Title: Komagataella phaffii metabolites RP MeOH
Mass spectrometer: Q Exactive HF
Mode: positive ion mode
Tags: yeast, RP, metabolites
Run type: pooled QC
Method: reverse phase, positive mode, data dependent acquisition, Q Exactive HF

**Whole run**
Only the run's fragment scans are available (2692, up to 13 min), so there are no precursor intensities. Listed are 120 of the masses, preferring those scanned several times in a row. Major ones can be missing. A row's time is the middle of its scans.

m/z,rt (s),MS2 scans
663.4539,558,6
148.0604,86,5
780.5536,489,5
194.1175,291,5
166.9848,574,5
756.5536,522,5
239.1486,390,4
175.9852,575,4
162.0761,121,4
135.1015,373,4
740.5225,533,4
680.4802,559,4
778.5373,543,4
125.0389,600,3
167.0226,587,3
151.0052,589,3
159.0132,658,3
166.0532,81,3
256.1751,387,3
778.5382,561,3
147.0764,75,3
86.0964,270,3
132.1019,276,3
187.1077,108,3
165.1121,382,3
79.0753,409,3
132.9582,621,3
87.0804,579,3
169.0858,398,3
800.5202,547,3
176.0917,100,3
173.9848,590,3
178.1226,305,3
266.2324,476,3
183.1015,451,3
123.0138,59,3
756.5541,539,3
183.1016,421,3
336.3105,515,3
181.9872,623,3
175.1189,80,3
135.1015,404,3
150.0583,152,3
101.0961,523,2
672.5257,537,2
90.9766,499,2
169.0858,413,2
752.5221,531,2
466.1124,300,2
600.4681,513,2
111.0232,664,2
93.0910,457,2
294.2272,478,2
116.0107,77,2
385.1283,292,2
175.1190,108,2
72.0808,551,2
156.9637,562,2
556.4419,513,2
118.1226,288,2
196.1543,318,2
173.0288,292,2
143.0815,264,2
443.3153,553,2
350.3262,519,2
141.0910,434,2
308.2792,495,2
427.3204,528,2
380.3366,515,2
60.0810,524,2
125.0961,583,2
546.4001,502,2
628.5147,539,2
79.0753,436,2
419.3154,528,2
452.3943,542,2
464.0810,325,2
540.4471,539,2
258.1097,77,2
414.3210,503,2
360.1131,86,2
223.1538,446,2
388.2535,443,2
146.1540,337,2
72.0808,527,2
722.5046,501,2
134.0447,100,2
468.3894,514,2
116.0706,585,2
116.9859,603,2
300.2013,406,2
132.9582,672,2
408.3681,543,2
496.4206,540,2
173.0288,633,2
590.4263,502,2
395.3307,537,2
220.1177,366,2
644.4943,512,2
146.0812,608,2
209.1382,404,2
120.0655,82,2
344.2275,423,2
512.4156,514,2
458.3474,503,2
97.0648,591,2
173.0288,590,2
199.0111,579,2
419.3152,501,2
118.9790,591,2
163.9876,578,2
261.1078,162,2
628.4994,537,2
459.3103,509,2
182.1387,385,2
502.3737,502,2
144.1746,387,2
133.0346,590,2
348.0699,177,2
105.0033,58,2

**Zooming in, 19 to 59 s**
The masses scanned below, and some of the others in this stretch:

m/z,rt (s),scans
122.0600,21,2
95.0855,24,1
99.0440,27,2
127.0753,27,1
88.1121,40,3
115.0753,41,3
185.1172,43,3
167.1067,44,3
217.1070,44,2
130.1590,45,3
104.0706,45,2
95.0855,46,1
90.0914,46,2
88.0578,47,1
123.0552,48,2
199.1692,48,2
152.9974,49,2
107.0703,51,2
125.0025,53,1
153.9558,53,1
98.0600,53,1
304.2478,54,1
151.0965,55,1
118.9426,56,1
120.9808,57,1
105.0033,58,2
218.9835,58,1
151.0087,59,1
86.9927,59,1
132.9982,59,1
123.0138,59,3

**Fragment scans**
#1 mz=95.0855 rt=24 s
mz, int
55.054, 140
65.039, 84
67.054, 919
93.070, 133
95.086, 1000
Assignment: Ion formula C7H11+; adduct and structure open.
Peak formulas, by exact mass:
55.054: C4H7+
65.039: C5H5+
67.054: C5H7+
95.086: C7H11+ (precursor)

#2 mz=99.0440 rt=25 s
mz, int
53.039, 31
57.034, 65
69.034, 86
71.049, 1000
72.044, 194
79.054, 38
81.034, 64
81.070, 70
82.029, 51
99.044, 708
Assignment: Ion formula C5H7O2+; adduct and structure open.
Peak formulas, by exact mass:
57.034: C3H5O+
69.034: C4H5O+
71.049: C4H7O+
81.034: C5H5O+
99.044: C5H7O2+ (precursor)

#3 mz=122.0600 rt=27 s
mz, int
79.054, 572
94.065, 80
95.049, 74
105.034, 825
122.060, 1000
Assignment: Ion formula C7H8NO+; adduct and structure open.
Peak formulas, by exact mass:
79.054: C6H7+
94.065: C6H8N+
95.049: C6H7O+
105.034: C7H5O+
122.060: C7H8NO+ (precursor)

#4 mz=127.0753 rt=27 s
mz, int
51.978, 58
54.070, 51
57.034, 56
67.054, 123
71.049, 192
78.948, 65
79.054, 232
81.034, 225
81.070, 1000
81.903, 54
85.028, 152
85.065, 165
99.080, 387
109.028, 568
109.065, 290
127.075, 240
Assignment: Ion C7H11O2+, likely [M+H]+ of C7H10O2; structure open.
Peak formulas, by exact mass:
57.034: C3H5O+
67.054: C5H7+
71.049: C4H7O+
79.054: C6H7+
81.034: C5H5O+
81.070: C6H9+
85.028: C4H5O2+
85.065: C5H9O+
99.080: C6H11O+
109.065: C7H9O+
127.075: C7H11O2+ (precursor)
Ranked candidates for C7H10O2 [M+H]+:
CC1CC(C)C(=O)C1=O (0.07)
2-oxohept-3-enal, CCCC=CC(=O)C=O (0.07)
4-propyl-2H-furan-5-one, CCCC1=CCOC1=O (0.06)
6-hydroxy-2-methylhexa-2,4-dienal, CC(C=O)=CC=CCO (0.04)
none of these (0.76)

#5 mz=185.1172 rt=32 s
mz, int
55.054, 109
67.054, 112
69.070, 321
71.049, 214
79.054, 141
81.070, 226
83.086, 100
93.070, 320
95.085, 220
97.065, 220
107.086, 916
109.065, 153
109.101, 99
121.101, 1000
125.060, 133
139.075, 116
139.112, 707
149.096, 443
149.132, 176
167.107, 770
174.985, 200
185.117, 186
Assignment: Ion formula C10H17O3+; adduct and structure open.
Peak formulas, by exact mass:
55.054: C4H7+
67.054: C5H7+
69.070: C5H9+
71.049: C4H7O+
79.054: C6H7+
81.070: C6H9+
83.086: C6H11+
93.070: C7H9+
95.085: C7H11+
97.065: C6H9O+
107.086: C8H11+
109.065: C7H9O+
109.101: C8H13+
121.101: C9H13+
125.060: C7H9O2+
139.075: C8H11O2+
139.112: C9H15O+
149.096: C10H13O+
167.107: C10H15O2+
185.117: C10H17O3+ (precursor)

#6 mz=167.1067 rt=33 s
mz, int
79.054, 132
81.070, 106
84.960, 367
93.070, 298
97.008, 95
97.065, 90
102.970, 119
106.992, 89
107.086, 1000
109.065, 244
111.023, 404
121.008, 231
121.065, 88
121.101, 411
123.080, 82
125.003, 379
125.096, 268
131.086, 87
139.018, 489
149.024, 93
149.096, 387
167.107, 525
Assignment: Ion formula C10H15O2+; adduct and structure open.
Peak formulas, by exact mass:
79.054: C6H7+
81.070: C6H9+
93.070: C7H9+
97.065: C6H9O+
107.086: C8H11+
109.065: C7H9O+
121.065: C8H9O+
121.101: C9H13+
123.080: C8H11O+
125.096: C8H13O+
131.086: C10H11+
149.096: C10H13O+
167.107: C10H15O2+ (precursor)

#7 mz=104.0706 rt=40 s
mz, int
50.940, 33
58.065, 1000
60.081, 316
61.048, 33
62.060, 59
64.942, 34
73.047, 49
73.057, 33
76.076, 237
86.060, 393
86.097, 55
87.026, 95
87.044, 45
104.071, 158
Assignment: Ion C4H10NO2+, likely [M+H]+ of C4H9NO2; structure open.
Peak formulas, by exact mass:
58.065: C3H8N+
60.081: C3H10N+
62.060: C2H8NO+
76.076: C3H10NO+
86.060: C4H8NO+
87.044: C4H7O2+
104.071: C4H10NO2+ (precursor)

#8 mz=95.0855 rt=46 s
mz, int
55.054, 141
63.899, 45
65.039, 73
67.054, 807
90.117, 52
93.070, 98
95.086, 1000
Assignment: Ion formula C7H11+; adduct and structure open.
Peak formulas, by exact mass:
55.054: C4H7+
65.039: C5H5+
67.054: C5H7+
95.086: C7H11+ (precursor)

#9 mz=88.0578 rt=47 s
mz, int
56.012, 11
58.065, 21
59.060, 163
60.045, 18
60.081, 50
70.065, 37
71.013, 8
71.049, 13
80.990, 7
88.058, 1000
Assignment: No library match. No formula scored well.

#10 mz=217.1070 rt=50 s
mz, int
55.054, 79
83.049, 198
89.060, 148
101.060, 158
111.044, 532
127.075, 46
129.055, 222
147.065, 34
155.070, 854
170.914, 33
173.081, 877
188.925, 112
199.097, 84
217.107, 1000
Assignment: Ion formula C10H17O5+; adduct and structure open.
Peak formulas, by exact mass:
55.054: C4H7+
83.049: C5H7O+
89.060: C4H9O2+
101.060: C5H9O2+
111.044: C6H7O2+
127.075: C7H11O2+
129.055: C6H9O3+
155.070: C8H11O3+
173.081: C8H13O4+
199.097: C10H15O4+
217.107: C10H17O5+ (precursor)

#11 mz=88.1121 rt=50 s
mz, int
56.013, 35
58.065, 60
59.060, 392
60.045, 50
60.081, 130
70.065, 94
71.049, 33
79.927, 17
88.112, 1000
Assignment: Ion C5H14N+, likely [M+H]+ of C5H13N; structure open.

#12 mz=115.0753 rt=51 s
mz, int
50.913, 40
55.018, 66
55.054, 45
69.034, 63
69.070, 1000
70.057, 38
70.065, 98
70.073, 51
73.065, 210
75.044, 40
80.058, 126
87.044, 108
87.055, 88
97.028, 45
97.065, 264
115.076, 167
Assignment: Ion C6H11O2+, likely [M+H]+ of C6H10O2; structure open.
Peak formulas, by exact mass:
55.018: C3H3O+
55.054: C4H7+
69.034: C4H5O+
69.070: C5H9+
73.065: C4H9O+
75.044: C3H7O2+
87.044: C4H7O2+
97.065: C6H9O+
115.076: C6H11O2+ (precursor)
Ranked candidates for C6H10O2 [M+H]+:
Caprolactone, O=C1CCCCCO1 (0.16)
3-hexenoic acid, CCC=CCC(=O)O (0.10)
5-Hexanolide, CC1CCCC(=O)O1 (0.08)
none of these (0.66)

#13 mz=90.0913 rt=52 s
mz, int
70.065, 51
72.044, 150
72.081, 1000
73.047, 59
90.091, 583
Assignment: [M+H]+ of C4H11NO; a weak lead is Dimethylethanolamine, CN(C)CCO or something close to it.
Peak formulas, by exact mass:
72.081: C4H10N+
90.091: C4H12NO+ (precursor)
Ranked candidates for C4H11NO [M+H]+:
Dimethylethanolamine, CN(C)CCO (0.47)
none of these (0.53)

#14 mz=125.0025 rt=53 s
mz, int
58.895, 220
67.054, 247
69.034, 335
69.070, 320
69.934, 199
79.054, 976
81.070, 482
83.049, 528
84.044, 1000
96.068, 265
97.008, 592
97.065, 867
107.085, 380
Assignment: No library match. No formula scored well. Neutral losses: CO to 97.008.

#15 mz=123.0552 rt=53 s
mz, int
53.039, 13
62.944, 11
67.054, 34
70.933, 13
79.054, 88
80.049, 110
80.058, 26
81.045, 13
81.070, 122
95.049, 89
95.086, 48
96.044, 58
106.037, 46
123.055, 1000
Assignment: Ion C6H7N2O+, likely [M+H]+ of C6H6N2O; structure open.

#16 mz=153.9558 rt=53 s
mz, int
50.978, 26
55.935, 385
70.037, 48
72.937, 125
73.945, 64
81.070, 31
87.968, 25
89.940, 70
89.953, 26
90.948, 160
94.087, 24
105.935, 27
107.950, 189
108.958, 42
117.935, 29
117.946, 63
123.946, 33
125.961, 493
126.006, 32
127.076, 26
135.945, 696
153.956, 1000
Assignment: Probably not a sample metabolite as such: iron adduct ion, FeC2H5NO2Na+.

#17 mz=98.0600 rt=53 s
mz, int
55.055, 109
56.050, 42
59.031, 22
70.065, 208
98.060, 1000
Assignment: Ion formula C5H8NO+; adduct and structure open.
Peak formulas, by exact mass:
55.055: C4H7+
56.050: C3H6N+
70.065: C4H8N+
98.060: C5H8NO+ (precursor)

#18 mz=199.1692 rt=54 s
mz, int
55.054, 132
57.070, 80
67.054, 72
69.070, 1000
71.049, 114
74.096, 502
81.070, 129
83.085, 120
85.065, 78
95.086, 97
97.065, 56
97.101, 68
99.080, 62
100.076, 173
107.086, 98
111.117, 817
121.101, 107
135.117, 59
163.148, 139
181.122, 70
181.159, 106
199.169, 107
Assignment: Ion C12H23O2+, likely [M+H]+ of C12H22O2; structure open.
Peak formulas, by exact mass:
55.054: C4H7+
57.070: C4H9+
67.054: C5H7+
69.070: C5H9+
71.049: C4H7O+
81.070: C6H9+
83.085: C6H11+
85.065: C5H9O+
95.086: C7H11+
97.065: C6H9O+
97.101: C7H13+
99.080: C6H11O+
107.086: C8H11+
111.117: C8H15+
121.101: C9H13+
135.117: C10H15+
163.148: C12H19+
181.159: C12H21O+
199.169: C12H23O2+ (precursor)

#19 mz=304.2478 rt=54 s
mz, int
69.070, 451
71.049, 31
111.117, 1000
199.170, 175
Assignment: [M+NH4]+ of C16H30O4; probably 2,2,4-Trimethyl-1,3-pentadienol diisobutyrate, CC(C)C(=O)OCC(C)(C)C(OC(=O)C(C)C)C(C)C or a near isomer. Likely class: Carboxylic acids and derivatives.
Peak formulas, by exact mass:
69.070: C5H9+
111.117: C8H15+
199.170: C12H23O2+
Ranked candidates for C16H30O4 [M+NH4]+:
2,2,4-Trimethyl-1,3-pentadienol diisobutyrate, CC(C)C(=O)OCC(C)(C)C(OC(=O)C(C)C)C(C)C (0.45)
none of these (0.55)

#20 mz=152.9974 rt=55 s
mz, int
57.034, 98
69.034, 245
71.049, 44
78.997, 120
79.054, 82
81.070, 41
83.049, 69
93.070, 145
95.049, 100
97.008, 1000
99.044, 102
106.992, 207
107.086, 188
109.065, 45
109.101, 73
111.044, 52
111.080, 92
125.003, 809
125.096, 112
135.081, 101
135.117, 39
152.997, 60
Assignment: Reads as metal adduct ion.

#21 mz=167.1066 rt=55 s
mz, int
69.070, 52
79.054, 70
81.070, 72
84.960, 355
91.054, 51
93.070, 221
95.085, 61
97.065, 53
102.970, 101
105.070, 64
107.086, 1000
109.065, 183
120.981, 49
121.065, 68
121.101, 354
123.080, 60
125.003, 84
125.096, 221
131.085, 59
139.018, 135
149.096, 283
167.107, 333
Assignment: Ion formula C10H15O2+; adduct and structure open.
Peak formulas, by exact mass:
69.070: C5H9+
79.054: C6H7+
81.070: C6H9+
91.054: C7H7+
93.070: C7H9+
95.085: C7H11+
97.065: C6H9O+
105.070: C8H9+
107.086: C8H11+
109.065: C7H9O+
121.065: C8H9O+
121.101: C9H13+
123.080: C8H11O+
125.096: C8H13O+
131.085: C10H11+
149.096: C10H13O+
167.107: C10H15O2+ (precursor)

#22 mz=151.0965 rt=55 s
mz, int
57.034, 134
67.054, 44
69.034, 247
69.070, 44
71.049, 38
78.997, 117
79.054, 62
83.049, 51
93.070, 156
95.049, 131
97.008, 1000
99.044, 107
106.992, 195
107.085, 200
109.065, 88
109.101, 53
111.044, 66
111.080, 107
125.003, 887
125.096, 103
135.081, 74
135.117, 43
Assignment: Ion C6H15O4+, likely [M+H]+ of C6H14O4; structure open. Much of the strong signal is not assigned to this ion.

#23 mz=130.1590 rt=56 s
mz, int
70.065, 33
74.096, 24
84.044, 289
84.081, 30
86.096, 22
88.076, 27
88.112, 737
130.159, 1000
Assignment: Tentative composition C8H20N+. The call may need more than this one scan.
Peak formulas, by exact mass:
88.112: C5H14N+
130.159: C8H20N+ (precursor)

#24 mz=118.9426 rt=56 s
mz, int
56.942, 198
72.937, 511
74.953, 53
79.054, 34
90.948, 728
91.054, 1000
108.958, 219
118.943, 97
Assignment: Probably not a sample metabolite as such: iron adduct ion, FeCH3O3+.

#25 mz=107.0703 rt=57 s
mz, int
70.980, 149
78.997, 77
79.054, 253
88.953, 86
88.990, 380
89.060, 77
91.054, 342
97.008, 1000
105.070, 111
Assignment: Ion C4H11O3+, likely [M+H]+ of C4H10O3; structure open. Much of the strong signal is not assigned to this ion.

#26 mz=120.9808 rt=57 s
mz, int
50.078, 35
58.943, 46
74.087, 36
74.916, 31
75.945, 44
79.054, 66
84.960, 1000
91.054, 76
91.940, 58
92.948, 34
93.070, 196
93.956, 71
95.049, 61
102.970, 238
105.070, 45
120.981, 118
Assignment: Reads as inorganic or metal-containing ion.

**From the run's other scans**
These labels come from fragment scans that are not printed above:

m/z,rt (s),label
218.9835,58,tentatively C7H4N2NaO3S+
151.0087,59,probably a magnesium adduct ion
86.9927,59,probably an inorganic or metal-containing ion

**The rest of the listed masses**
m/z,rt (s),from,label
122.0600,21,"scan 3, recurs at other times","C7H8NO+ (perhaps background, or a peak's tail)"
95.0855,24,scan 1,C7H11+
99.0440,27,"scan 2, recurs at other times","C5H7O2+ (perhaps background, or a peak's tail)"
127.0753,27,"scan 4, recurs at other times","probably C7H10O2 [M+H]+ (perhaps background, or a peak's tail)"
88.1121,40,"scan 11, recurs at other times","probably C5H13N [M+H]+ (perhaps background, or a peak's tail)"
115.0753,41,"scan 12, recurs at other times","probably C6H10O2 [M+H]+ (perhaps background, or a peak's tail)"
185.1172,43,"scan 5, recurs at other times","C10H17O3+ (perhaps background, or a peak's tail)"
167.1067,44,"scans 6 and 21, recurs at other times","C10H15O2+ (perhaps background, or a peak's tail)"
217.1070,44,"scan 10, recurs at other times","C10H17O5+ (perhaps background, or a peak's tail)"
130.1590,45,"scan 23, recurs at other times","tentatively C8H20N+ (perhaps background, or a peak's tail)"
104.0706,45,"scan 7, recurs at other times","probably C4H9NO2 [M+H]+ (perhaps background, or a peak's tail)"
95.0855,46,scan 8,C7H11+
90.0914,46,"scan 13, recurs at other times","tentatively Dimethylethanolamine or an isomer, C4H11NO [M+H]+ (perhaps background, or a peak's tail)"
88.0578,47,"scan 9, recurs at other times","not assigned (perhaps background, or a peak's tail)"
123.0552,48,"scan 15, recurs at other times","probably C6H6N2O [M+H]+ (perhaps background, or a peak's tail)"
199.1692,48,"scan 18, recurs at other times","probably C12H22O2 [M+H]+ (perhaps background, or a peak's tail)"
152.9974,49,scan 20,probably a metal adduct ion
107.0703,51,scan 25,probably C4H10O3 [M+H]+ (the spectrum may be mixed)
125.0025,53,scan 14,not assigned
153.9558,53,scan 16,probably an iron adduct ion
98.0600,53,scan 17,C5H8NO+
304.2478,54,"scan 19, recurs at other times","likely 2,2,4-Trimethyl-1,3-pentadienol diisobutyrate or an isomer, C16H30O4 [M+NH4]+, usually a lab contaminant (perhaps background, or a peak's tail)"
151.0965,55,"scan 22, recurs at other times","probably C6H14O4 [M+H]+ (the spectrum may be mixed) (perhaps background, or a peak's tail)"
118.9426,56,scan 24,probably an iron adduct ion
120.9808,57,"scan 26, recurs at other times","probably an inorganic or metal-containing ion (perhaps background, or a peak's tail)"
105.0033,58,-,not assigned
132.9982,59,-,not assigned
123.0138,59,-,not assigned